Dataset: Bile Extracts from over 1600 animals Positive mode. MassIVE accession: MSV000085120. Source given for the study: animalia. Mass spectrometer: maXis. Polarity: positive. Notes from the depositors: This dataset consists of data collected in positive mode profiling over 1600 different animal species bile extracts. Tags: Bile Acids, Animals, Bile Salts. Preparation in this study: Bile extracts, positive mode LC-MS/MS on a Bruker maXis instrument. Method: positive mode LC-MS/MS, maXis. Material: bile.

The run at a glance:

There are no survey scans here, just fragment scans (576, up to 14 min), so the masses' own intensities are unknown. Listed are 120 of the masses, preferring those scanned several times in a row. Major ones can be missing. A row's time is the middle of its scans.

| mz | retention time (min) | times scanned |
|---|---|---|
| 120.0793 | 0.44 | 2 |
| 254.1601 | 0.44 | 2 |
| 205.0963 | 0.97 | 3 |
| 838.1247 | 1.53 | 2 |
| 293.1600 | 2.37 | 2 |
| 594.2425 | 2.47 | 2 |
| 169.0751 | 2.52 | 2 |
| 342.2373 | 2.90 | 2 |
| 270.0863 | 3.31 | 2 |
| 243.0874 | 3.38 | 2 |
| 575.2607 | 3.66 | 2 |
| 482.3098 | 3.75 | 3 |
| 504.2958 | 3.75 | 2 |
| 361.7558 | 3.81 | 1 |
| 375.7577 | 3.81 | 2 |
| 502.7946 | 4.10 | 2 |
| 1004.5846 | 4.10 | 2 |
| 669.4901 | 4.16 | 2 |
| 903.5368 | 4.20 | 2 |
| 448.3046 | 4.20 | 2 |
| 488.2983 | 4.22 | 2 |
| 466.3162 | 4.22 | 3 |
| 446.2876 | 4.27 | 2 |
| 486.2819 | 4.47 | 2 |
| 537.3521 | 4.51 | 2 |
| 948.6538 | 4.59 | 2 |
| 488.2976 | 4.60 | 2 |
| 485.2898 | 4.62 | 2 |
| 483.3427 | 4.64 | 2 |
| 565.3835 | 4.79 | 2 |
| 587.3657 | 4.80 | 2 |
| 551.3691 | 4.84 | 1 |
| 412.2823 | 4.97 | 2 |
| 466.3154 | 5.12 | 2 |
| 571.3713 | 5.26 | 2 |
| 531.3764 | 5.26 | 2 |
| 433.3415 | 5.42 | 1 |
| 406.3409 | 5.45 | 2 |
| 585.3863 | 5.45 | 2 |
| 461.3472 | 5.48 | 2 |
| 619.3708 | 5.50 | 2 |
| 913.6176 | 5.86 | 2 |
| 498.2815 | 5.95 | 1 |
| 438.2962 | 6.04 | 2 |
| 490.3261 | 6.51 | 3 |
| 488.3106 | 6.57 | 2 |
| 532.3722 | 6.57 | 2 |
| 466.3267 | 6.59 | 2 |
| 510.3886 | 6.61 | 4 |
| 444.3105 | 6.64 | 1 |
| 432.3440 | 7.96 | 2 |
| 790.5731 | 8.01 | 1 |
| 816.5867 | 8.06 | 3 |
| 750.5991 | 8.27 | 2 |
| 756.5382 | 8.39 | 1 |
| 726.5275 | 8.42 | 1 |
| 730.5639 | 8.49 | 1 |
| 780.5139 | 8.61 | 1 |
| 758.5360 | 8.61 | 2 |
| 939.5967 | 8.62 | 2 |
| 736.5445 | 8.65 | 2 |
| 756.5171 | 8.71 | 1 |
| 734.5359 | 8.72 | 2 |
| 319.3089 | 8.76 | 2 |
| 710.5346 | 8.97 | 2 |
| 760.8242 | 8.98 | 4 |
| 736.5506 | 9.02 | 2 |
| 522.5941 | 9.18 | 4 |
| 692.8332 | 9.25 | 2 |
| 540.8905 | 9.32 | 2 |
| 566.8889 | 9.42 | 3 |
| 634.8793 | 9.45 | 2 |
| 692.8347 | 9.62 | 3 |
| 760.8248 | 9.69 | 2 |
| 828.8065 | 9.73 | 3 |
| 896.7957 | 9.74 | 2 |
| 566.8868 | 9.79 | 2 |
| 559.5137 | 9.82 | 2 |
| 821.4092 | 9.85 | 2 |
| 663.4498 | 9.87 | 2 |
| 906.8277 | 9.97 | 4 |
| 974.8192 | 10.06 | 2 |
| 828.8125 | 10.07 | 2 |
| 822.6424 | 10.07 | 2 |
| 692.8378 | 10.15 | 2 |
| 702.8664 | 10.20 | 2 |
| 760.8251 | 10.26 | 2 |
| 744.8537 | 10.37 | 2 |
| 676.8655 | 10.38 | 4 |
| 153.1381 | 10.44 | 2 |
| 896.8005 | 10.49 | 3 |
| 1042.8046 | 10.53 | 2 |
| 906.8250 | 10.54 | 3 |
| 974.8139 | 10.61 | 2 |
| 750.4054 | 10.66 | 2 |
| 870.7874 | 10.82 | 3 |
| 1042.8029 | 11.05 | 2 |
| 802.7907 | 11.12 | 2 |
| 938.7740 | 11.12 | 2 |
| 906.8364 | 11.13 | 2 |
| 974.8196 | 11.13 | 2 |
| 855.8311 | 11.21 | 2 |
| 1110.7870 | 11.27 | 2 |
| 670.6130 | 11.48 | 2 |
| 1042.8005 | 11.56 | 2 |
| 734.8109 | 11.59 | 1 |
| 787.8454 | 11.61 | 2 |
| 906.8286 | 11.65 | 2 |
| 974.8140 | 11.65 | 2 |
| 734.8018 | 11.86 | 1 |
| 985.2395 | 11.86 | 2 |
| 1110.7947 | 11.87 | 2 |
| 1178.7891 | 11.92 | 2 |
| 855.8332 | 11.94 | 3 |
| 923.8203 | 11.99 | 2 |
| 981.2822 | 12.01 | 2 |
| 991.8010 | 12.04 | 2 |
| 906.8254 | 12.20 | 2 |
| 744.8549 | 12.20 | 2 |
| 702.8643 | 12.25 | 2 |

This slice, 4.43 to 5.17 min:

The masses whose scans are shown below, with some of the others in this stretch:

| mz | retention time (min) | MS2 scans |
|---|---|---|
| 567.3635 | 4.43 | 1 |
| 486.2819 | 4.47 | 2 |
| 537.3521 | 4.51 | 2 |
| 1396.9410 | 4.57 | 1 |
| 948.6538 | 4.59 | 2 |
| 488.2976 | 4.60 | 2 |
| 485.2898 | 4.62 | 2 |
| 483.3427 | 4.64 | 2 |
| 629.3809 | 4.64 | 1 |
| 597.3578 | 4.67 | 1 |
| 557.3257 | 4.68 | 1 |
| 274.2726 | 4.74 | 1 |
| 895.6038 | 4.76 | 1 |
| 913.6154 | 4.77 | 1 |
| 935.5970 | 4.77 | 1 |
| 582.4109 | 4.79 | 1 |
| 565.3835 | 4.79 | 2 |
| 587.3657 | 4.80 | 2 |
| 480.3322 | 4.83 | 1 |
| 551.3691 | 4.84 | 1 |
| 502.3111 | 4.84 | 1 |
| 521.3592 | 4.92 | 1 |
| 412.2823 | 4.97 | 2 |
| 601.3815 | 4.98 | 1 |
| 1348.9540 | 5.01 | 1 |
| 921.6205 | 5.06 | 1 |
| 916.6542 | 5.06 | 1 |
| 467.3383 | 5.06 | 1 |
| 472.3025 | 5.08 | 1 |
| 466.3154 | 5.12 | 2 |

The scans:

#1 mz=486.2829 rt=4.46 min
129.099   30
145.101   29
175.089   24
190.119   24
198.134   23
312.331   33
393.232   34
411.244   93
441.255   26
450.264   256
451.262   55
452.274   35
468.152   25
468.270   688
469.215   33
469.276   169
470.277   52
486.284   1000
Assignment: [M+H]+ of C28H39NO6; a weak lead is Prostaglandin E2 p-acetamidophenyl ester, CCCCCC(O)C=CC1C(O)CC(=O)C1CC=CCCCC(=O)Oc1ccc(NC(C)=O)cc1 or something close to it. (p = 0.59).
Candidates for C28H39NO6 [M+H]+, with the chance of each:
- Prostaglandin E2 p-acetamidophenyl ester, CCCCCC(O)C=CC1C(O)CC(=O)C1CC=CCCCC(=O)Oc1ccc(NC(C)=O)cc1 (47%)
- not listed (53%)
Fragment ions:
- 486.284 = precursor
- 468.270 = C28H38NO5+ loss of H2O
- 450.264 = C28H36NO4+ loss of 2 H2O
- 145.101 = C11H13+

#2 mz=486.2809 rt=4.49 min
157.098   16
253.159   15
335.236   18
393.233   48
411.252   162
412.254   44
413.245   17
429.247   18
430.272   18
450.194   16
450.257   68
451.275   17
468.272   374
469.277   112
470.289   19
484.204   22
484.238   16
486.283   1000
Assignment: C26H41NNaO6+; most likely C26H41NO6 as [M+Na]+. No structure assigned. (p = 0.93).
Candidates for C26H41NO6 [M+Na]+, with the chance of each:
- 7-oxo-glycodeoxycholate, CC(CCC(=O)NCC(=O)O)C1CCC2C3C(=O)CC4CC(O)CCC4(C)C3CC(O)C12C (36%)
- not listed (64%)
Fragment ions:
- 486.283 = precursor
- 468.272 = C26H39NNaO5+ loss of H2O
- 335.236 = C24H31O+

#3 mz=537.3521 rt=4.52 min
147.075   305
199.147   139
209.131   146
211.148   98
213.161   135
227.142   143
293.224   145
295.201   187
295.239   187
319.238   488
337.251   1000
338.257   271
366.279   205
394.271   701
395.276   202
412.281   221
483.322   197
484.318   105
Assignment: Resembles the [M+H]+ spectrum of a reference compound (CC(CCC(=O)NCC(=O)NCC(=O)O)C1CCC2C3C(O)CC4CC(O)CCC4(C)C3CC(O)C12C, m/z 523.3378); the precursor differs by +CH2. That gives C29H48N2O7 ([M+H]+). Probably one more CH2 (methylated form or homolog); the site is not known. The formula is firmer than the structure.
Fragment ions:
- 483.322 = C29H43N2O4+ loss of 3 H2O
- 412.281 = C26H38NO3+
- 394.271 = C26H36NO2+
- 319.238 = C19H31N2O2+
- 293.224 = C22H29+
- 227.142 = C16H19O+
- 213.161 = C11H21N2O2+
- 211.148 = C16H19+
- 209.131 = C16H17+
- 199.147 = C15H19+
- 147.075 = C5H11N2O3+

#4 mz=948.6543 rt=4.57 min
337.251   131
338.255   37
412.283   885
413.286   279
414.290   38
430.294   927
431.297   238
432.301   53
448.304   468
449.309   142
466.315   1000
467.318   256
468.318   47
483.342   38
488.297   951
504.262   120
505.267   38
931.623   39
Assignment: Ion formula probably C52H90N3O12+. Another ion of the same compound would help confirm this. (p = 0.78).
Fragment ions:
- 448.304 = C26H42NO5+
- 430.294 = C26H40NO4+
- 412.283 = C26H38NO3+
- 337.251 = C24H33O+

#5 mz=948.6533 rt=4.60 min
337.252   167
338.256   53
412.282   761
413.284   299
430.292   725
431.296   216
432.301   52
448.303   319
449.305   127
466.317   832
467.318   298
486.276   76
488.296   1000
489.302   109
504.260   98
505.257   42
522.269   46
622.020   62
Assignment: Ion formula probably C52H90N3O12+. Another ion of the same compound would help confirm this. (p = 0.85).
Fragment ions:
- 522.269 = C27H40NO9+
- 337.252 = C24H33O+

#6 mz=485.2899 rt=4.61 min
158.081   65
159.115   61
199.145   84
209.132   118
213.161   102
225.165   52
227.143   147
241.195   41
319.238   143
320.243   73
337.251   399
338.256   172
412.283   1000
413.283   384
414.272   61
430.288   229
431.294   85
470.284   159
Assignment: Ion formula probably C26H45O6S+. A better scan would help confirm this. (p = 0.57).
Fragment ions:
- 337.251 = C24H33O+
- 319.238 = C24H31+
- 213.161 = C16H21+
- 209.132 = C16H17+
- 159.115 = C12H15+

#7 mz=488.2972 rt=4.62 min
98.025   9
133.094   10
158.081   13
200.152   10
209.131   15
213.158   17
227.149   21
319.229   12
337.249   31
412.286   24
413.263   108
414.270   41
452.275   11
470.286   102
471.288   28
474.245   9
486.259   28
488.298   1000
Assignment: The ion is C26H43NNaO6+. (p = 1.00).
Fragment ions:
- 488.298 = precursor
- 470.286 = C26H41NNaO5+ loss of H2O
- 413.263 = C24H38NaO4+ loss of C2H5NO2
- 412.286 = C26H38NO3+
- 158.081 = C7H12NO3+

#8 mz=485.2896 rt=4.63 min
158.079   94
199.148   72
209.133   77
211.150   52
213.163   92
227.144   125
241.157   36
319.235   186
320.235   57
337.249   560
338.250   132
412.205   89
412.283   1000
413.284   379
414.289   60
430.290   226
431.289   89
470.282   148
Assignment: Ion formula probably C26H45O6S+. A better scan would help confirm this. (p = 0.58).
Fragment ions:
- 337.249 = C24H33O+
- 227.144 = C13H23OS+
- 213.163 = C16H21+
- 211.150 = C13H23S+
- 209.133 = C16H17+
- 199.148 = C15H19+

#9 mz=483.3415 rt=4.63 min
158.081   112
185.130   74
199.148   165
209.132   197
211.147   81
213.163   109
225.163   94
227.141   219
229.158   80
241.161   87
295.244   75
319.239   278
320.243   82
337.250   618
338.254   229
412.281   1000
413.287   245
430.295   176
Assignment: Tentative: glycocholic acid (C26H43NO6, [M+NH4]+), CC(CCC(=O)NCC(=O)O)C1CCC2C3C(O)CC4CC(O)CCC4(C)C3CC(O)C12C, or a close isomer.
Fragment ions:
- 430.295 = C26H40NO4+ loss of 2 H2O + NH3
- 412.281 = C26H38NO3+
- 337.250 = C24H33O+
- 229.158 = C16H21O+
- 227.141 = C16H19O+
- 225.163 = C17H21+
- 213.163 = C16H21+
- 211.147 = C16H19+
- 209.132 = C16H17+
- 199.148 = C15H19+
- 185.130 = C14H17+
- 158.081 = C7H12NO3+

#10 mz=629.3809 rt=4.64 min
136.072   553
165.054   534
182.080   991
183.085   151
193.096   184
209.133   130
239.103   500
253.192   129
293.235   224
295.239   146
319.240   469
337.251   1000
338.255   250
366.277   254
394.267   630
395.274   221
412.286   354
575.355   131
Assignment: [M+H]+ of C35H52N2O8; a weak lead is CC(CCC(=O)NCC(=O)NC(Cc1ccc(O)cc1)C(=O)O)C1CCC2C3C(O)CC4CC(O)CCC4(C)C3CC(O)C12C or something close to it. (p = 0.68). Likely class: Steroids and steroid derivatives.
Fragment ions:
- 575.355 = C33H51O8+ loss of C2H2N2
- 366.277 = C25H36NO+
- 337.251 = C24H33O+
- 319.240 = C24H31+
- 239.103 = C11H15N2O4+
- 209.133 = C16H17+
- 193.096 = C10H13N2O2+
- 182.080 = C9H12NO3+
- 165.054 = C9H9O3+

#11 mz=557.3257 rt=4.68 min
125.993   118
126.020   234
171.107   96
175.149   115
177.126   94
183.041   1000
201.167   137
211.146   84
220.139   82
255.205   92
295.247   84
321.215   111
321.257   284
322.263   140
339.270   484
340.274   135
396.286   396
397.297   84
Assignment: C28H49N2O7S+; most likely C28H48N2O7S as [M+H]+. No structure assigned. (p = 0.97). Likely class: Steroids and steroid derivatives.
Candidates for C28H48N2O7S [M+H]+, with the chance of each:
- CC(CCC(=O)NCC(=O)NCCS(=O)(=O)O)C1CCC2C3C(O)CC4CC(O)CCC4(C)C3CCC12C (in silico) (19%)
- CC(CCC(=O)NCC(=O)NCCS(=O)(=O)O)C1CCC2C3CCC4CC(O)CCC4(C)C3CC(O)C12C (9%)
- CC(CCC(=O)N(CCS(=O)(=O)O)CC(N)=O)C1CCC2C3CCC4CC(O)CCC4(C)C3CC(O)C12C (4%)
- not listed (68%)
Fragment ions:
- 396.286 = C26H38NO2+
- 321.215 = C18H29N2O3+
- 295.247 = C19H35S+
- 255.205 = C14H27N2O2+
- 211.146 = C16H19+
- 201.167 = C12H25S+
- 177.126 = C12H17O+
- 175.149 = C10H23S+
- 126.020 = C2H8NO3S+

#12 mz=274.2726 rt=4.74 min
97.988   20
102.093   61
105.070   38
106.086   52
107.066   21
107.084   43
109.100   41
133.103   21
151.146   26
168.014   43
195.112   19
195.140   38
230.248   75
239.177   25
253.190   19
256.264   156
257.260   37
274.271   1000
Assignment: Ion formula probably C16H36NO2+.

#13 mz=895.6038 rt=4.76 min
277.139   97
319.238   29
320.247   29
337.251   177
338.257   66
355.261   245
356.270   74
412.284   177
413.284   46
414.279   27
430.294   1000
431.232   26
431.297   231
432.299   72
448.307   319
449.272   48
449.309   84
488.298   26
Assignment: The ion is C52H83N2O10+. (p = 0.93).
Fragment ions:
- 449.272 = C22H41O9+
- 430.294 = C26H40NO4+
- 412.284 = C26H38NO3+
- 355.261 = C24H35O2+
- 337.251 = C24H33O+
- 277.139 = C11H21N2O6+

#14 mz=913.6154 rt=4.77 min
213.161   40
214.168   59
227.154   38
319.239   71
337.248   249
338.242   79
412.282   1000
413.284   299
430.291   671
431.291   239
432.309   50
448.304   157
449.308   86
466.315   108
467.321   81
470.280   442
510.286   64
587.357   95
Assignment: Ion formula probably C52H85N2O11+. (p = 0.73).
Candidates for C52H84N2O11 [M+H]+, with the chance of each:
- CC(CCC(=O)NCC(=O)OC1CCC2(C)C(C1)CC(O)C1C2CC(O)C2(C)C(C(C)CCC(=O)NCC(=O)O)CCC12)C1CCC2C3C(O)CC4CC(O)CCC4(C)C3CC(O)C12C (52%)
- not listed (48%)
Fragment ions:
- 587.357 = C34H51O8+
- 470.280 = C35H36N+
- 466.315 = C26H44NO6+
- 449.308 = C23H45O8+
- 448.304 = C26H42NO5+
- 432.309 = C26H42NO4+
- 430.291 = C26H40NO4+
- 412.282 = C26H38NO3+

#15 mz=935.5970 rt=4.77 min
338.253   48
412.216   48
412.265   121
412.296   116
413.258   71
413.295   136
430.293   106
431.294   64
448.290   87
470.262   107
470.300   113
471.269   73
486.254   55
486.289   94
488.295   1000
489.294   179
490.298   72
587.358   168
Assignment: Ion formula probably C52H84N2NaO11+. Another ion of the same compound would help confirm this. (p = 0.72).
Fragment ions:
- 486.289 = C21H44NO11+
- 470.262 = C29H37NNaO3+
- 412.216 = C17H34NO10+
- 338.253 = C16H36NO6+

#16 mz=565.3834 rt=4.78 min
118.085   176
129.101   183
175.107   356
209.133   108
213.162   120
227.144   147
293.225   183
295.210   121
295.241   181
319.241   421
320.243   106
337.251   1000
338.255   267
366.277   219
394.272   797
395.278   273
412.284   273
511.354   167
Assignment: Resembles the [M+H]+ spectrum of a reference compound (CC(CCC(=O)NCC(=O)NCC(=O)O)C1CCC2C3C(O)CC4CC(O)CCC4(C)C3CC(O)C12C, m/z 523.3378); the precursor differs by +C3H6. Likely C31H52N2O7, observed as [M+H]+.
Fragment ions:
- 511.354 = C31H47N2O4+ loss of 3 H2O
- 395.278 = C23H39O5+
- 295.241 = C22H31+
- 295.210 = C14H31O6+
- 293.225 = C22H29+
- 213.162 = C16H21+
- 209.133 = C16H17+
- 175.107 = C7H15N2O3+

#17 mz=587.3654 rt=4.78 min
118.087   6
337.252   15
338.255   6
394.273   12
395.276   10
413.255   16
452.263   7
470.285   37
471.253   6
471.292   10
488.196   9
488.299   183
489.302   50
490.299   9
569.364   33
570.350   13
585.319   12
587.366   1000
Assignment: Elutes with scan 16, and the two masses fit one molecule, C31H52N2O7, as [M+H]+ there and [M+Na]+ here. The ion is then C31H52N2NaO7+.
Fragment ions:
- 587.366 = precursor
- 413.255 = C22H37O7+
- 337.252 = C24H33O+

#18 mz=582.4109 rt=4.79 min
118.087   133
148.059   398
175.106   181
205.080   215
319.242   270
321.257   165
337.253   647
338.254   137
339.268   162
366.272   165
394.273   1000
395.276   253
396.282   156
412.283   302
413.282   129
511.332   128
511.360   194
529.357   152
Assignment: Elutes with scan 16, and the two masses fit one molecule, C31H52N2O7, as [M+H]+ there and [M+NH4]+ here. So this ion is probably C31H56N3O7+.
Fragment ions:
- 529.357 = C31H49N2O5+ loss of 2 H2O + NH3
- 511.360 = C29H51O7+ loss of C2H5N3
- 511.332 = C27H47N2O7+ loss of C4H9N
- 396.282 = C21H38N3O4+
- 366.272 = C20H36N3O3+
- 319.242 = C24H31+
- 205.080 = C7H13N2O5+
- 175.106 = C7H15N2O3+
- 148.059 = C5H10NO4+
- 118.087 = C5H12NO2+

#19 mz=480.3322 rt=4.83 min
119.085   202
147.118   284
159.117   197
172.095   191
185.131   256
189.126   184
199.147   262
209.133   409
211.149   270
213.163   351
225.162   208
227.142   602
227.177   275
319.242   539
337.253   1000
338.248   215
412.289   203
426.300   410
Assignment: Level 3: C27H45NO6 | [M+H]+ | Ala-CA or isomer | CC(NC(=O)CCC(C)C1CCC2C3C(O)CC4CC(O)CCC4(C)C3CC(O)C12C)C(=O)O.
Fragment ions:
- 426.300 = C27H40NO3+ loss of 3 H2O
- 337.253 = C24H33O+
- 319.242 = C24H31+
- 227.177 = C17H23+
- 227.142 = C16H19O+
- 225.162 = C17H21+
- 213.163 = C16H21+
- 209.133 = C16H17+
- 199.147 = C15H19+
- 185.131 = C14H17+
- 172.095 = C8H14NO3+
- 159.117 = C12H15+
- 119.085 = C9H11+

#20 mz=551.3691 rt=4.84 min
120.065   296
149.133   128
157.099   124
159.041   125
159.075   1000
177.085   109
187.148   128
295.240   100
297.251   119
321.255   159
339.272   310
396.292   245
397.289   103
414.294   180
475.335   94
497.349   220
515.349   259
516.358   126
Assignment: Ion formula probably C30H51N2O7+. (p = 0.52).
Fragment ions:
- 515.349 = C30H47N2O5+ loss of 2 H2O
- 497.349 = C28H49O7+ loss of C2H2N2
- 475.335 = C24H47N2O7+ loss of C6H4
- 396.292 = C19H42NO7+
- 297.251 = C17H33N2O2+
- 295.240 = C22H31+
- 187.148 = C14H19+
- 177.085 = C6H13N2O4+
- 159.075 = C6H11N2O3+
- 157.099 = C12H13+
- 149.133 = C11H17+
- 120.065 = C4H10NO3+

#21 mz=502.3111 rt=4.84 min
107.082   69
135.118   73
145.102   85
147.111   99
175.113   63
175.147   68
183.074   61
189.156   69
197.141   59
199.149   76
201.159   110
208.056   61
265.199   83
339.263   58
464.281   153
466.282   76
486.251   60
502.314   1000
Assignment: Appears at about the same time as scan 19, and together they fit one molecule, C27H45NO6, as [M+H]+ there and [M+Na]+ here. From this scan alone: Small ions: 147.111 C6H15N2O2+. Formula: undetermined. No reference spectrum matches.

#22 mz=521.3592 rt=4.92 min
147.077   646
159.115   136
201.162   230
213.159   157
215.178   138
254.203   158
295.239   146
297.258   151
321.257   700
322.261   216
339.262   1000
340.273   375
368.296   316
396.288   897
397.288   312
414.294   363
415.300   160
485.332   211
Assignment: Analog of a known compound (CC(CCC(=O)NCC(=O)NCC(=O)O)C1CCC2C3CCC4CC(O)CCC4(C)C3CC(O)C12C); mass difference +14.0157, +CH2. So [M+H]+ of C29H48N2O6. Probably one more CH2 (methylated form or homolog); the site is not known. Treat the relationship as a lead only.
Fragment ions:
- 485.332 = C29H45N2O4+ loss of 2 H2O
- 396.288 = C26H38NO2+
- 368.296 = C25H38NO+
- 339.262 = C19H35N2O3+
- 297.258 = C22H33+
- 215.178 = C16H23+
- 213.159 = C11H21N2O2+
- 201.162 = C15H21+
- 159.115 = C12H15+
- 147.077 = C5H11N2O3+

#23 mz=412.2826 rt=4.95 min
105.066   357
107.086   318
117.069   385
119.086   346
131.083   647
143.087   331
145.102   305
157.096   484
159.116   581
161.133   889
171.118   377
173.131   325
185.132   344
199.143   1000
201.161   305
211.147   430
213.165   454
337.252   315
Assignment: C26H38NO3+; most likely C26H41NO5 as [M+H-2H2O]+. No structure assigned.

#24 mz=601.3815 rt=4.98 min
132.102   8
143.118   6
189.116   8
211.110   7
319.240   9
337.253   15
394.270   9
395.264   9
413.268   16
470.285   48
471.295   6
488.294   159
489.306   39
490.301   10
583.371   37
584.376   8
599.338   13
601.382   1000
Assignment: C32H54N2NaO7+; most likely C32H54N2O7 as [M+Na]+. No structure assigned. (p = 0.97).
Candidates for C32H54N2O7 [M+Na]+, with the chance of each:
- CCC(C)C(NC(=O)CNC(=O)CCC(C)C1CCC2C3C(O)CC4CC(O)CCC4(C)C3CC(O)C12C)C(=O)O (in silico) (14%)
- not listed (86%)
Fragment ions:
- 601.382 = precursor
- 583.371 = C32H52N2NaO6+ loss of H2O
- 470.285 = C26H41NNaO5+
- 395.264 = C23H36N2NaO2+
- 394.270 = C24H37NNaO2+
- 337.253 = C24H33O+
- 143.118 = C7H15N2O+
- 132.102 = C6H14NO2+

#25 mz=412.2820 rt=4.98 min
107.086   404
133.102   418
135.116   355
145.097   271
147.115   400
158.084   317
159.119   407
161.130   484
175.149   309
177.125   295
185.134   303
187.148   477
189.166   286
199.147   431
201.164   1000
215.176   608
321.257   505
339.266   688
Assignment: Ion formula probably C26H38NO3+. (p = 0.55).
Candidates for C26H41NO5 [M+H-2H2O]+, with the chance of each:
- CC(CCC(=O)N=CC(=O)O)C1CCC2C3C(O)CC4CC(O)CCC4(C)C3CCC12C (in silico) (7%)
- CC(CCC(=O)N=CC(=O)O)C1CCC2C3CCC4CC(O)CCC4(C)C3CC(O)C12C (in silico) (6%)
- not listed (87%)
Fragment ions:
- 339.266 = C24H35O+ loss of C2H3NO2
- 321.257 = C24H33+ loss of C2H5NO3
- 201.164 = C15H21+
- 199.147 = C15H19+
- 187.148 = C14H19+
- 177.125 = C12H17O+
- 175.149 = C13H19+
- 161.130 = C12H17+
- 147.115 = C11H15+
- 135.116 = C10H15+
- 107.086 = C8H11+

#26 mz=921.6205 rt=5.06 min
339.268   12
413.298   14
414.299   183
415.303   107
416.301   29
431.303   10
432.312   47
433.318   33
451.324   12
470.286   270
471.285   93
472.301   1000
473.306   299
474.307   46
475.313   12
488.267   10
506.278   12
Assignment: The ion is C52H86N2NaO10+. (p = 0.99)

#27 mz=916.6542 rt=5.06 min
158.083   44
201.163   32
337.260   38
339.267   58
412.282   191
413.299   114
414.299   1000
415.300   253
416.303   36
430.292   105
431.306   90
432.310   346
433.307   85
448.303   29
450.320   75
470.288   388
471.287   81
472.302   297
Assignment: Ion formula probably C52H90N3O10+. Another ion of the same compound would help confirm this. (p = 0.84).
Fragment ions:
- 450.320 = C26H44NO5+
- 432.310 = C26H42NO4+
- 414.299 = C26H40NO3+
- 339.267 = C24H35O+

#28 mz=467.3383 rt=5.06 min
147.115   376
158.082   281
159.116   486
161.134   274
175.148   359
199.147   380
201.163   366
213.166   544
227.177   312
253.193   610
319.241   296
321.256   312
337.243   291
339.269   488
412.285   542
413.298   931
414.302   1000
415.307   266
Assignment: Ion formula probably C27H47O6+. (p = 0.89). Likely class: Steroids and steroid derivatives.
Fragment ions:
- 339.269 = C24H35O+
- 321.256 = C24H33+
- 319.241 = C24H31+
- 253.193 = C19H25+
- 227.177 = C17H23+
- 201.163 = C15H21+
- 199.147 = C15H19+
- 175.148 = C13H19+
- 159.116 = C12H15+
- 147.115 = C11H15+

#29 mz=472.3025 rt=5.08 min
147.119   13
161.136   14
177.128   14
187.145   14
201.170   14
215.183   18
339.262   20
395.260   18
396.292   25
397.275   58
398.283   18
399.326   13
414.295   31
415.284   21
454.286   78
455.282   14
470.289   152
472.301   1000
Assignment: Ion formula probably C26H43NNaO5+. (p = 0.80). Likely class: Steroids and steroid derivatives.
Fragment ions:
- 472.301 = precursor
- 454.286 = C26H41NNaO4+ loss of H2O
- 415.284 = C26H39O4+
- 397.275 = C26H37O3+
- 339.262 = C22H36NaO+

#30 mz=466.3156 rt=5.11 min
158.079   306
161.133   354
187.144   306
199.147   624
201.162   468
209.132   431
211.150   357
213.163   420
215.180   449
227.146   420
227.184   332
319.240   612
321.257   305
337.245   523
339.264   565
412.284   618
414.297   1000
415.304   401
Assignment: The ion is C26H44NO6+. (p = 1.00).
Fragment ions:
- 412.284 = C26H38NO3+ loss of 3 H2O
- 339.264 = C24H35O+
- 321.257 = C24H33+
- 319.240 = C24H31+
- 215.180 = C16H23+
- 213.163 = C16H21+
- 209.132 = C16H17+
- 201.162 = C15H21+
- 199.147 = C15H19+
- 161.133 = C12H17+
- 158.079 = C7H12NO3+

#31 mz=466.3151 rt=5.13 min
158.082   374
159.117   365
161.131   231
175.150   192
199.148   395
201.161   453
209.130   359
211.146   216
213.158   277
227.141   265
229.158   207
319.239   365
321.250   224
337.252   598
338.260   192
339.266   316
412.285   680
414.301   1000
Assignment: The ion is C26H44NO6+. (p = 1.00). Likely class: Steroids and steroid derivatives.
Fragment ions:
- 412.285 = C26H38NO3+ loss of 3 H2O
- 339.266 = C24H35O+
- 337.252 = C24H33O+
- 319.239 = C24H31+
- 229.158 = C16H21O+
- 227.141 = C16H19O+
- 211.146 = C16H19+
- 209.130 = C16H17+
- 201.161 = C15H21+
- 199.148 = C15H19+
- 161.131 = C12H17+
- 159.117 = C12H15+

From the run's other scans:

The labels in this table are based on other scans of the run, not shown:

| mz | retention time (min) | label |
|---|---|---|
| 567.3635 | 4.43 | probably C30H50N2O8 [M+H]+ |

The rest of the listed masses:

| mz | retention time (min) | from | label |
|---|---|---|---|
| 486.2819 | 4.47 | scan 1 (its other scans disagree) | tentatively Prostaglandin E2 p-acetamidophenyl ester or an isomer, C28H39NO6 [M+H]+ |
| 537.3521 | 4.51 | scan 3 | probably C29H48N2O7 [M+H]+ |
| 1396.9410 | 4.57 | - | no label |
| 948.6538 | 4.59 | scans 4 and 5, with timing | probably [2M+NH4]+ of the molecule that gives 483.3427 (tentatively glycocholic acid or an isomer) |
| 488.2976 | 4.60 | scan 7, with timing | probably [M+Na]+ of the molecule that gives 483.3427 (tentatively glycocholic acid or an isomer) |
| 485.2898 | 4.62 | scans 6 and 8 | tentatively C26H45O6S+ |
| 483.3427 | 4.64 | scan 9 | tentatively glycocholic acid or an isomer, C26H43NO6 [M+NH4]+ |
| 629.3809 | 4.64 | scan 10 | tentatively CC(CCC(=O)NCC(=O)NC(Cc1ccc(O)cc1)C(=O)O)C1CCC2C3C(O)CC4CC(O)CCC4(C)C3CC(O)C12C or an isomer, C35H52N2O8 [M+H]+ |
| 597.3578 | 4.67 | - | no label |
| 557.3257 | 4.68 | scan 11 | probably C28H48N2O7S [M+H]+ |
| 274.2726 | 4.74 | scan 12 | tentatively C16H36NO2+ |
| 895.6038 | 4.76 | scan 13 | C52H83N2O10+ |
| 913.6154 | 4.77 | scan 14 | tentatively C52H85N2O11+ |
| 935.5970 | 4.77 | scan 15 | tentatively C52H84N2NaO11+ |
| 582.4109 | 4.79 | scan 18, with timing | probably [M+NH4]+ of the molecule that gives 565.3835 (C31H52N2O7) |
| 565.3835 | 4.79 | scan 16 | probably C31H52N2O7 [M+H]+ |
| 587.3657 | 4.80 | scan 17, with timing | probably [M+Na]+ of the molecule that gives 565.3835 (C31H52N2O7) |
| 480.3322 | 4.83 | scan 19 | tentatively Ala-CA or an isomer, C27H45NO6 [M+H]+ |
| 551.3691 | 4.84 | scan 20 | tentatively C30H51N2O7+ |
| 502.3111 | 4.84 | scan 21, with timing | probably [M+Na]+ of the molecule that gives 480.3322 (tentatively Ala-CA or an isomer) |
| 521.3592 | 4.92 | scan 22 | probably C29H48N2O6 [M+H]+ |
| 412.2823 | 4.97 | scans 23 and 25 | probably C26H41NO5 [M+H-2H2O]+ |
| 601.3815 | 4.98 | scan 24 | probably C32H54N2O7 [M+Na]+ |
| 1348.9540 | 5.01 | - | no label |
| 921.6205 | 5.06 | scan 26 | C52H86N2NaO10+ |
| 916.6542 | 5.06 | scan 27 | tentatively C52H90N3O10+ |
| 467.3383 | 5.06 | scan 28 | tentatively C27H47O6+ |
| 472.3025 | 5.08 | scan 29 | tentatively C26H43NNaO5+ |
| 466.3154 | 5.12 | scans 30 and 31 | C26H44NO6+ |

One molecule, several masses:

- At 4.64 min, 3 masses probably come from one molecule, tentatively glycocholic acid or an isomer (C26H43NO6): 483.3427 [M+NH4]+, 488.2976 [M+Na]+ and 948.6538 [2M+NH4]+.
- At 4.79 min, 3 masses probably come from one molecule, C31H52N2O7: 565.3835 [M+H]+, 587.3657 [M+Na]+ and 582.4109 [M+NH4]+.
- At 4.83 min, 2 masses probably come from one molecule, tentatively Ala-CA or an isomer (C27H45NO6): 480.3322 [M+H]+ and 502.3111 [M+Na]+.